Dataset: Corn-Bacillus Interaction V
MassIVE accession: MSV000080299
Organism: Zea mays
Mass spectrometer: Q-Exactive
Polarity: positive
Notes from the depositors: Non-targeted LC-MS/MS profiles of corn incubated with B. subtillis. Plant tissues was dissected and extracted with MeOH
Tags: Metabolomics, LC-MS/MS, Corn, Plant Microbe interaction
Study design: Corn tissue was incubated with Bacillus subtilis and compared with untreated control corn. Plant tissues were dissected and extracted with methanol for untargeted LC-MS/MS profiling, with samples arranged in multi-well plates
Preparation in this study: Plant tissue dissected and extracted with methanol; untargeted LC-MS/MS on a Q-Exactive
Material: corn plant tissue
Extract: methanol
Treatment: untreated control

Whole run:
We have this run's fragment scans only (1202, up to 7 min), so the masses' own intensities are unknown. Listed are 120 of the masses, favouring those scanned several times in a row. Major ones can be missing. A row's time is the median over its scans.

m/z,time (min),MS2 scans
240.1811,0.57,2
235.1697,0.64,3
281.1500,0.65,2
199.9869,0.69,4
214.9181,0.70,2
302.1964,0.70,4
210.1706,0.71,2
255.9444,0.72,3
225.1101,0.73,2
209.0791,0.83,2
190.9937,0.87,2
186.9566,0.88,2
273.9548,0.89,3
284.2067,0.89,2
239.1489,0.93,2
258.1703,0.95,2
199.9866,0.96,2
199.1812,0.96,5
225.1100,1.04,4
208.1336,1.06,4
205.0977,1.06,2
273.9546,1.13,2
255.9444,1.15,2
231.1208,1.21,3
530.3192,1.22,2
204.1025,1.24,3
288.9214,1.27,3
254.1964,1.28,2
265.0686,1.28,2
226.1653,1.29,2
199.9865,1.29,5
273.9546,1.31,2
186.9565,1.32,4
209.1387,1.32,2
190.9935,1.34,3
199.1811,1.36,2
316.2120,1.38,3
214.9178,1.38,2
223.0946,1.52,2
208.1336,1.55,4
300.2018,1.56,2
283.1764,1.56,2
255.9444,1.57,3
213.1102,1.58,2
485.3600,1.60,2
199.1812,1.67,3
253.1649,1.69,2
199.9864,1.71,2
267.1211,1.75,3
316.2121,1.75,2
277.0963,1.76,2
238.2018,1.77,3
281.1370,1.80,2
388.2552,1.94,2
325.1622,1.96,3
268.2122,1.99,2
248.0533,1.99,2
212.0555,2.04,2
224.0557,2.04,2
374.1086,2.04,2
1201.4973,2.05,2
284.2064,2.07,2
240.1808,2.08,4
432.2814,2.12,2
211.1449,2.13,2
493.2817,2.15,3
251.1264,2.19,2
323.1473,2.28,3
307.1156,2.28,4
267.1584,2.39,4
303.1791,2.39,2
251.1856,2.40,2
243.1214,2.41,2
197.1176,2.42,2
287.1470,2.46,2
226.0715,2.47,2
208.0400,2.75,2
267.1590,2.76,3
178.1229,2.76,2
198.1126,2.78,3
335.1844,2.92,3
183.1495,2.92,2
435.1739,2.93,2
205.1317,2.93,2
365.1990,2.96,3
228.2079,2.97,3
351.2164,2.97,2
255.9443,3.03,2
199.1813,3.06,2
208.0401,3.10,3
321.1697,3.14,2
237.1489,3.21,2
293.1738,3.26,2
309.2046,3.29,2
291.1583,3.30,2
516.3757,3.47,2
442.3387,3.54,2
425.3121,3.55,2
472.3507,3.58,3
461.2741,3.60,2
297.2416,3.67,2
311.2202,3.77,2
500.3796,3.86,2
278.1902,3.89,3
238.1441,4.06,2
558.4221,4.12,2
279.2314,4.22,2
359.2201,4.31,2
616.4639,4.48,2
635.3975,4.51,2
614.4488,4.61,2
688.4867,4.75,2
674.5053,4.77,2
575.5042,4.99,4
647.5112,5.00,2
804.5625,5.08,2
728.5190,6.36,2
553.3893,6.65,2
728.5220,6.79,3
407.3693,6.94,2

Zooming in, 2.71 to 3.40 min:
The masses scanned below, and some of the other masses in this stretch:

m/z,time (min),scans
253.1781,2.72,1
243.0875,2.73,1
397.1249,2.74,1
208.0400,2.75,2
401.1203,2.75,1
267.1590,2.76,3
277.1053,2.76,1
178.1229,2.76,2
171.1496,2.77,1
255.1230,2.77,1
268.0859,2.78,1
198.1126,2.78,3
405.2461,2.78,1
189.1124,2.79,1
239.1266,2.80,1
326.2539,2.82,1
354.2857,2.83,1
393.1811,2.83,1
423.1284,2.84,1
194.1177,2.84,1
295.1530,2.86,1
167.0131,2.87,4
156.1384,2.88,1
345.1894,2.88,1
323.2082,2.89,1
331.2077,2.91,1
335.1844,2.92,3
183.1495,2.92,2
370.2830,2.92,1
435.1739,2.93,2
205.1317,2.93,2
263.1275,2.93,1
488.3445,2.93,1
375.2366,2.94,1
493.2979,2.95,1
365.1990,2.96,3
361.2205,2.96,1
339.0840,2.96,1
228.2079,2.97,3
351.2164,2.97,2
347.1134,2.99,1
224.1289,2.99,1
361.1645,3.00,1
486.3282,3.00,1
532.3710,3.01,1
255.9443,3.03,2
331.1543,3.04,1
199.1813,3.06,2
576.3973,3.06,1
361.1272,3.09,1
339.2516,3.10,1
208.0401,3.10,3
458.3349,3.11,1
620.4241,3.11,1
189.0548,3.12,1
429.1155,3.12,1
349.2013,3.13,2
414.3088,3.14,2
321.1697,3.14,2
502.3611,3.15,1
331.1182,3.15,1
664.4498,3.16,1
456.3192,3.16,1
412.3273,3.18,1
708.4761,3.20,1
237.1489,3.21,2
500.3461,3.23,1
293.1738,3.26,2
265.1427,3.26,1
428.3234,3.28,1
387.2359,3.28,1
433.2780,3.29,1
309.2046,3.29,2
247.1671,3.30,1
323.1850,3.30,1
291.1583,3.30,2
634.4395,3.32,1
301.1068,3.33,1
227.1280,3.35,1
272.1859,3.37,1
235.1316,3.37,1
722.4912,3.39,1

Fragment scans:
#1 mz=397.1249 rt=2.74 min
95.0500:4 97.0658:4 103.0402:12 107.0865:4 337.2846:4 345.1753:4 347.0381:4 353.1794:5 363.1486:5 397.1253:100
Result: By mass alone: 107.0865 C8H11+, 95.0500 C6H7O+.

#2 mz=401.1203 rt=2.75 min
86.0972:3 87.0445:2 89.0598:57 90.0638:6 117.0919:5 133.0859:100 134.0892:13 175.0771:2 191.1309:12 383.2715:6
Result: C19H22NaO8+; most likely C19H22O8 as [M+Na]+. No structure assigned. A better scan would help confirm this. Estimated probability 0.75.
Peak assignments:
  m/z 89.0598 C4H9O2+
  m/z 117.0919 C6H13O2+
  m/z 133.0859 C6H13O3+

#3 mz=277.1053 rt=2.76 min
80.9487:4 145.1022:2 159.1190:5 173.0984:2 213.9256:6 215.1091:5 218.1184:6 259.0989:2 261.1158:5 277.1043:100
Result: Composition C13H18NaO5+; not identified further. Another ion of the same compound would help confirm this.

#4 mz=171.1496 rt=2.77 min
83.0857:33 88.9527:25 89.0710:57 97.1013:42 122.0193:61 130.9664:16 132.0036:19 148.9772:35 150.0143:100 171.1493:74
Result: Tentative composition C9H19N2O+. This spectrum alone may not be enough to confirm it. Much of the strong signal is not assigned to this ion.

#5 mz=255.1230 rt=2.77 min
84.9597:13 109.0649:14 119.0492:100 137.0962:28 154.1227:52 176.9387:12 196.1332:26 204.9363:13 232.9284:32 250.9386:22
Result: C13H19O5+; most likely C13H18O5 as [M+H]+. No structure assigned. Much of the strong signal is not assigned to this ion.

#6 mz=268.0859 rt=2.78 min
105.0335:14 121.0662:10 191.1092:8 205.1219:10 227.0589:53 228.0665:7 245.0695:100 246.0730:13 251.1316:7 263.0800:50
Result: Likely metal adduct ion. Estimated probability 0.55.

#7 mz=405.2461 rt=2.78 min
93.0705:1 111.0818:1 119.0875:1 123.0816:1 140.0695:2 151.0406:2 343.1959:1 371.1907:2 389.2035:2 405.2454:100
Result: Composition C18H38NaO8+; not identified further. Another ion of the same compound would help confirm this.

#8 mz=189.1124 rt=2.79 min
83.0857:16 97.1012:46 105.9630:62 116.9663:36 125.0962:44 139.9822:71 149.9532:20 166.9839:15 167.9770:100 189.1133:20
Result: Tentative composition C9H17O4+. Much of the strong signal is not assigned to this ion.

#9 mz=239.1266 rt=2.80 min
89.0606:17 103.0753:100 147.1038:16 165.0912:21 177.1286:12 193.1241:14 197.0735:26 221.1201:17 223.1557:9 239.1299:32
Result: Composition C13H19O4+; not identified further. A better scan would help confirm this. Estimated probability 0.91.
Peak assignments:
  m/z 89.0606 C4H9O2+
  m/z 103.0753 C5H11O2+
  m/z 165.0912 C10H13O2+ loss of C3H6O2
  m/z 239.1299 C13H19O4+ precursor

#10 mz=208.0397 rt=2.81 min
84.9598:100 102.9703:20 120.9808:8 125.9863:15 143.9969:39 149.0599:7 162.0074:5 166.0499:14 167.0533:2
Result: Probably not a sample metabolite as such: calcium adduct ion, CaC7H10N3O2+. Estimated probability 0.80.

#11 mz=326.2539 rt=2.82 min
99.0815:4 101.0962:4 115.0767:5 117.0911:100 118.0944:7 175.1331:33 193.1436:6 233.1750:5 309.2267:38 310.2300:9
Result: [M+NH4]+ of C15H32O6; a weak lead is PPG (5), CC(O)COC(C)COC(C)COC(C)COC(C)CO or something close to it. Estimated probability 0.56.
Peak assignments:
  m/z 101.0962 C6H13O+
  m/z 117.0911 C6H13O2+
  m/z 175.1331 C9H19O3+
  m/z 193.1436 C9H21O4+
  m/z 233.1750 C12H25O4+
  m/z 309.2267 C15H33O6+ loss of NH3
Possible structures for C15H32O6 [M+NH4]+ (probability):
  0.33 PPG (5), CC(O)COC(C)COC(C)COC(C)COC(C)CO
  0.22 OCCCOCCCOCCCOCCCOCCCO
  0.06 CC(O)COCC(C)OCC(C)OCC(C)OCC(C)O (in silico)
  0.04 CC(O)COC(C)COCC(C)OCC(C)OCC(C)O
  0.03 CC(O)COCC(C)OC(C)COCC(C)OC(C)CO
  0.32 other

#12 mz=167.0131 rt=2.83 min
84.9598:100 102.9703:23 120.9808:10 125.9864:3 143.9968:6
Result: Probably not a sample metabolite as such: calcium adduct ion, CaC5H7N2O2+. Estimated probability 0.89.

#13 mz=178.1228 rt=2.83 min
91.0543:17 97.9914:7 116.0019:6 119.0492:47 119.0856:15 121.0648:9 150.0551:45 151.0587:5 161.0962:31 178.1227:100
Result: Tentative composition C11H16NO+. Estimated probability 0.86.
Peak assignments:
  m/z 91.0543 C7H7+ loss of C4H9NO
  m/z 119.0492 C8H7O+ loss of C3H9N
  m/z 119.0856 C9H11+ loss of C2H5NO
  m/z 121.0648 C8H9O+ loss of C3H7N
  m/z 161.0962 C11H13O+ loss of NH3
  m/z 178.1227 C11H16NO+ precursor

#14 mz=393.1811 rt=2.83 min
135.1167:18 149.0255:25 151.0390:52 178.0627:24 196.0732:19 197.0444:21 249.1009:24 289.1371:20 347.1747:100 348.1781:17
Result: Neutral losses: CH2O2 to 347.1747. By mass alone: 135.1167 C10H15+.

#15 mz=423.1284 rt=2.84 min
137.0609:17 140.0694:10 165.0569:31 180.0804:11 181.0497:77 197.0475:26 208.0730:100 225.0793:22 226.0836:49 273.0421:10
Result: Ranked ion formulas (unconfirmed): C14H24N4O9P+ 0.14.

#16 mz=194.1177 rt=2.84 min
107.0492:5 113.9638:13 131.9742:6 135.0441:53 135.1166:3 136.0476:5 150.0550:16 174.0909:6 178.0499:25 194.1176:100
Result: C11H16NO2+; most likely C11H15NO2 as [M+H]+. No structure assigned. Estimated probability 0.72.
Peak assignments:
  m/z 107.0492 C7H7O+ loss of C4H9NO
  m/z 135.0441 C8H7O2+ loss of C3H9N
  m/z 135.1166 C10H15+ loss of CHNO2
  m/z 150.0550 C8H8NO2+ loss of C3H8
  m/z 194.1176 C11H16NO2+ precursor

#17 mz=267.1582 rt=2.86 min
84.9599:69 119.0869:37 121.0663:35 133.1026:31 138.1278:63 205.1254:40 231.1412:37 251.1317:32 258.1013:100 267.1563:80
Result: By mass alone: 138.1278 C9H16N+.

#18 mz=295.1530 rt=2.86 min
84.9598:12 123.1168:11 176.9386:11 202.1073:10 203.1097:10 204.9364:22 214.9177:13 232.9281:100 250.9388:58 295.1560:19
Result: Tentative composition C14H24NaO5+. A better scan would help confirm this. Much of the strong signal is not assigned to this ion.

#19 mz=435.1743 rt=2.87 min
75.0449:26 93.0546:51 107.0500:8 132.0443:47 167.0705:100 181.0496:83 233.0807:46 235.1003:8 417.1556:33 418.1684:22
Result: By mass alone: 107.0500 C7H7O+, 93.0546 C3H9O3+, 75.0449 C3H7O2+.

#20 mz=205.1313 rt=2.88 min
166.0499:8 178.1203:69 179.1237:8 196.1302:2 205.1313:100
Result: Composition C10H18N2NaO+; not identified further. Estimated probability 0.94.
Peak assignments:
  m/z 178.1203 C9H17NNaO+ loss of HCN
  m/z 205.1313 C10H18N2NaO+ precursor

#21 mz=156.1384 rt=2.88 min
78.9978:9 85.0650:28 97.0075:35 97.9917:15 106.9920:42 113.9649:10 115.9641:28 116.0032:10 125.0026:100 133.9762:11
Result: Composition C9H18NO+; not identified further. May be an in-source fragment. Much of the strong signal is not assigned to this ion.

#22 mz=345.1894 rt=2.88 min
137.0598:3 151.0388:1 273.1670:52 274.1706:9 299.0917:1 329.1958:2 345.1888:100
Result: C15H30NaO7+; most likely C15H30O7 as [M+Na]+. No structure assigned. Estimated probability 0.90.
Peak assignments:
  m/z 137.0598 C8H9O2+
  m/z 273.1670 C12H26NaO5+ loss of C3H4O2
  m/z 345.1888 C15H30NaO7+ precursor
Possible structures for C15H30O7 [M+Na]+ (probability):
  0.48 CCCCOCCOCCOCCOCCOCCC(=O)O
  0.08 CC(O)COC(C)COC(C)COC(C)COCCC(=O)O
  0.44 other

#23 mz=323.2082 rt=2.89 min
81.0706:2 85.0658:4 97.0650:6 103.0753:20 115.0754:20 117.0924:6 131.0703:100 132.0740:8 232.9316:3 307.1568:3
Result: Comes out with scan 22, and the two masses fit one molecule, C15H30O7, as [M+Na]+ there and [M+H]+ here. So this ion is probably C15H31O7+.
Peak assignments:
  m/z 97.0650 C6H9O+
  m/z 103.0753 C5H11O2+
  m/z 115.0754 C6H11O2+
  m/z 131.0703 C6H11O3+

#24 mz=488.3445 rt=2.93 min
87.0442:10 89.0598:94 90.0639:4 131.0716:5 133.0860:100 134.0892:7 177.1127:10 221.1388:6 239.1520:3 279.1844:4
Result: C22H50NO10+; most likely C22H46O10 as [M+NH4]+. No structure assigned. Estimated probability 0.98.
Peak assignments:
  m/z 87.0442 C4H7O2+
  m/z 89.0598 C4H9O2+
  m/z 133.0860 C6H13O3+
  m/z 177.1127 C8H17O4+
  m/z 221.1388 C10H21O5+
Possible structures for C22H46O10 [M+NH4]+ (probability):
  0.17 CCCCC(O)COCCOCCOCCOCCOCCOCCOCCOCCO
  0.04 CC(C)CC(O)COCCOCCOCCOCCOCCOCCOCCOCCO
  0.04 CCC(C)C(O)COCCOCCOCCOCCOCCOCCOCCOCCO
  0.04 CCCCOCCOCCOCCOCCOCCOCCOCCOCCOCCO
  0.71 other

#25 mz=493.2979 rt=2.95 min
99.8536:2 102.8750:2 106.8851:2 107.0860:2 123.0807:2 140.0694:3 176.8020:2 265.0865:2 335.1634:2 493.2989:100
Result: Comes out with scan 24, and the two masses fit one molecule, C22H46O10, as [M+NH4]+ there and [M+Na]+ here. So this ion is probably C22H46NaO10+.

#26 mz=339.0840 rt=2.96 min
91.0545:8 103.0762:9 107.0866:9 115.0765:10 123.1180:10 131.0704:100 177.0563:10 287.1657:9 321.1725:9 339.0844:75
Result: C17H16NaO6+; most likely C17H16O6 as [M+Na]+. No structure assigned. Another ion of the same compound would help confirm this. Estimated probability 0.93.
Peak assignments:
  m/z 91.0545 C7H7+
  m/z 103.0762 C5H11O2+
  m/z 131.0704 C6H11O3+
  m/z 339.0844 C17H16NaO6+ precursor

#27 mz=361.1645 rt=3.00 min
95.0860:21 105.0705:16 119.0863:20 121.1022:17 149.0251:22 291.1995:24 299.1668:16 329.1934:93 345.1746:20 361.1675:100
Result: By mass alone: 121.1022 C9H13+, 119.0863 C9H11+, 105.0705 C8H9+, 95.0860 C7H11+.

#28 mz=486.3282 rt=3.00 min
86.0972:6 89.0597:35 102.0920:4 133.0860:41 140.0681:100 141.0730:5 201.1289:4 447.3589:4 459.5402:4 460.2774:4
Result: By mass alone: 89.0597 C4H9O2+, 86.0972 C5H12N+. Often a marker: 89.0597 (polyethylene glycol unit); isomers are possible.

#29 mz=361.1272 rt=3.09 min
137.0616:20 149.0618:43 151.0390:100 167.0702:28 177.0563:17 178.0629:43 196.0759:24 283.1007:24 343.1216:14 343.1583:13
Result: C19H21O7+; most likely C19H20O7 as [M+H]+. No structure assigned. Estimated probability 0.80.
Peak assignments:
  m/z 151.0390 C8H7O3+
  m/z 167.0702 C9H11O3+
  m/z 178.0629 C10H10O3+•
Possible structures for C19H20O7 [M+H]+ (probability):
  0.07 COc1cc(C(=O)C(CO)Oc2ccc(C(C)=O)cc2OC)ccc1O (in silico)
  0.04 COc1cc(C(=O)C(CO)Oc2ccccc2OC)ccc1OC(C)=O
  0.89 other

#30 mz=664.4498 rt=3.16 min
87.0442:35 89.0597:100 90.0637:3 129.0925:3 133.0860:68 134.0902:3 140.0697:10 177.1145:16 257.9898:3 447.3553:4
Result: C30H66NO14+; most likely C30H62O14 as [M+NH4]+. No structure assigned. Estimated probability 0.94.
Peak assignments:
  m/z 87.0442 C4H7O2+
  m/z 89.0597 C4H9O2+
  m/z 133.0860 C6H13O3+
  m/z 177.1145 C11H15NO+•

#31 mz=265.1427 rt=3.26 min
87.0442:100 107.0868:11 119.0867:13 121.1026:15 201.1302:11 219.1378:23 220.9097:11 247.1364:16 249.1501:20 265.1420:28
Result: Composition C15H21O4+; not identified further. Estimated probability 0.98.
Peak assignments:
  m/z 87.0442 C4H7O2+
  m/z 219.1378 C14H19O2+ loss of CH2O2
  m/z 265.1420 C15H21O4+ precursor

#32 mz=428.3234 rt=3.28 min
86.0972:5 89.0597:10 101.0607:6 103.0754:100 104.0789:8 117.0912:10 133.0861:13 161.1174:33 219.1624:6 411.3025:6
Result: C20H46NO8+; most likely C20H42O8 as [M+NH4]+. No structure assigned. Estimated probability 0.96.
Peak assignments:
  m/z 89.0597 C4H9O2+
  m/z 101.0607 C5H9O2+
  m/z 103.0754 C5H11O2+
  m/z 117.0912 C6H13O2+
  m/z 133.0861 C6H13O3+
  m/z 161.1174 C8H17O3+

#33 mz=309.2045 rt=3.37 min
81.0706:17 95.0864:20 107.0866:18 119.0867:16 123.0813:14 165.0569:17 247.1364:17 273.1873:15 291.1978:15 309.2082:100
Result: Tentative composition C18H29O4+. A better scan would help confirm this.

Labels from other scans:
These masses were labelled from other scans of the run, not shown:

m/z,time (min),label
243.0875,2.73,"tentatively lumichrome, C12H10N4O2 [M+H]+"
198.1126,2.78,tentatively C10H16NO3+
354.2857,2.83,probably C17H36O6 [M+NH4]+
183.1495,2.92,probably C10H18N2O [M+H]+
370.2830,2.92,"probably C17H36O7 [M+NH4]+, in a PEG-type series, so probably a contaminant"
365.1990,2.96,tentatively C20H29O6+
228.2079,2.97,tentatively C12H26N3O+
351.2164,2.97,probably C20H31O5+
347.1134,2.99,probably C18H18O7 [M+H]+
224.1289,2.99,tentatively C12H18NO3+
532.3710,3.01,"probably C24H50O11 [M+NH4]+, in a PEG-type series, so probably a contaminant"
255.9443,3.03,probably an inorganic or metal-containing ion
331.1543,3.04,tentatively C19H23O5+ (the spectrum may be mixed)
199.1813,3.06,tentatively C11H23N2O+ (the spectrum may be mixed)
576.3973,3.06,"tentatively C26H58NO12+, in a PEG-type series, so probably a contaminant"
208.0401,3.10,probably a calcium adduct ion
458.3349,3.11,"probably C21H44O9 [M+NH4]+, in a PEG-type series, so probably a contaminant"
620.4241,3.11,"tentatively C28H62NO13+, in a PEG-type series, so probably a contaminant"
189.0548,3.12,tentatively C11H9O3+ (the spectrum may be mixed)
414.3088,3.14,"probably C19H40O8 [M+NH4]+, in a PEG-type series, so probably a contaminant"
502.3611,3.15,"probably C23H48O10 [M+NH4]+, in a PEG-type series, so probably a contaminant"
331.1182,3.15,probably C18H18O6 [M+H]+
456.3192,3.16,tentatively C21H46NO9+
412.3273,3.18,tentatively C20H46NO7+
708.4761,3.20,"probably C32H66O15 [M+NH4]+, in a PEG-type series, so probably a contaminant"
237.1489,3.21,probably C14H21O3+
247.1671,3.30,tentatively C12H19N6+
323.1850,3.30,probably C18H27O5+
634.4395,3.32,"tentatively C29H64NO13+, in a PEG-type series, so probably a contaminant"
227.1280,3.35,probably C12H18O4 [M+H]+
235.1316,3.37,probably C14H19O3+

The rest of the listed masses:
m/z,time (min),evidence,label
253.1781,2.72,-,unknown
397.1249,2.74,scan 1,unknown
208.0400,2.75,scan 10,probably a calcium adduct ion
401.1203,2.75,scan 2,probably C19H22O8 [M+Na]+
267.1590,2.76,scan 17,unknown
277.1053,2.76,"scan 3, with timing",probably [M+Na]+ of the molecule that gives 255.1230 (C13H18O5)
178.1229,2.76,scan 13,tentatively C11H16NO+
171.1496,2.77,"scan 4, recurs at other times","tentatively C9H19N2O+ (the spectrum may be mixed) (perhaps background, or a peak's tail)"
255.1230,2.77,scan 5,probably C13H18O5 [M+H]+ (the spectrum may be mixed)
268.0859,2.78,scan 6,probably a metal adduct ion
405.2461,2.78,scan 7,probably C18H38NaO8+
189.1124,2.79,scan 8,tentatively C9H17O4+ (the spectrum may be mixed)
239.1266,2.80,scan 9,probably C13H19O4+
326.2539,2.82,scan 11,"tentatively PPG (5) or an isomer, C15H32O6 [M+NH4]+, usually a lab contaminant"
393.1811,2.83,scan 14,unknown
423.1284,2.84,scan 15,unknown
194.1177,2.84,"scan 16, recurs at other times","probably C11H15NO2 [M+H]+ (perhaps background, or a peak's tail)"
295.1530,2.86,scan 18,tentatively C14H24NaO5+ (the spectrum may be mixed)
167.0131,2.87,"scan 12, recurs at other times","probably a calcium adduct ion (perhaps background, or a peak's tail)"
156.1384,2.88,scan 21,probably C9H18NO+ (the spectrum may be mixed)
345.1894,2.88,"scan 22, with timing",probably [M+Na]+ of the molecule that gives 323.2082 (C15H30O7)
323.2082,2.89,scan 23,probably C15H30O7 [M+H]+
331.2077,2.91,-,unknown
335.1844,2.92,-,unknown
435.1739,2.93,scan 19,unknown
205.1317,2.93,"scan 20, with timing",probably [M+Na]+ of the molecule that gives 183.1495 (C10H18N2O)
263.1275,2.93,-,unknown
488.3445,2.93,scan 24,"probably C22H46O10 [M+NH4]+, in a PEG-type series, so probably a contaminant"
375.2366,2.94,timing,"probably [M+Na]+ of the molecule that gives 370.2830 (C17H36O7), in a PEG-type series, so probably a contaminant"
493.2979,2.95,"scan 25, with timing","probably [M+Na]+ of the molecule that gives 488.3445 (C22H46O10), in a PEG-type series, so probably a contaminant"
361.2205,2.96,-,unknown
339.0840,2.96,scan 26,probably C17H16O6 [M+Na]+
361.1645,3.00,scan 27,unknown
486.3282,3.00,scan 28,unknown
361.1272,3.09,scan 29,probably C19H20O7 [M+H]+
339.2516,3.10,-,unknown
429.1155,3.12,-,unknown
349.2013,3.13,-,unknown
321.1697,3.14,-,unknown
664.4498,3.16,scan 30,"probably C30H62O14 [M+NH4]+, in a PEG-type series, so probably a contaminant"
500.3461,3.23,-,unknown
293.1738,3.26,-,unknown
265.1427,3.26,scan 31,C15H21O4+
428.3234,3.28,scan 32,probably C20H42O8 [M+NH4]+
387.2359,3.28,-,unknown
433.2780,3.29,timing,probably [M+Na]+ of the molecule that gives 428.3234 (C20H42O8)
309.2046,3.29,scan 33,tentatively C18H29O4+
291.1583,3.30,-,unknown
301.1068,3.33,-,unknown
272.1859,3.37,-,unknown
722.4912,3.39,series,"likely an ethoxylated polymer, one of a series 44.026 Da apart in neutral mass"

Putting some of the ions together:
- At 2.77 min, 2 masses probably come from one molecule, C13H18O5: 255.1230 [M+H]+ and 277.1053 [M+Na]+.
- At 2.89 min, 2 masses probably come from one molecule, C15H30O7: 323.2082 [M+H]+ and 345.1894 [M+Na]+.
- At 2.92 min, 2 masses probably come from one molecule, C10H18N2O: 183.1495 [M+H]+ and 205.1317 [M+Na]+.
- At 2.92 min, 2 masses probably come from one molecule, C17H36O7, in a PEG-type series, so probably a contaminant: 370.2830 [M+NH4]+ and 375.2366 [M+Na]+.
- At 2.93 min, 2 masses probably come from one molecule, C22H46O10, in a PEG-type series, so probably a contaminant: 488.3445 [M+NH4]+ and 493.2979 [M+Na]+.
- At 3.28 min, 2 masses probably come from one molecule, C20H42O8: 428.3234 [M+NH4]+ and 433.2780 [M+Na]+.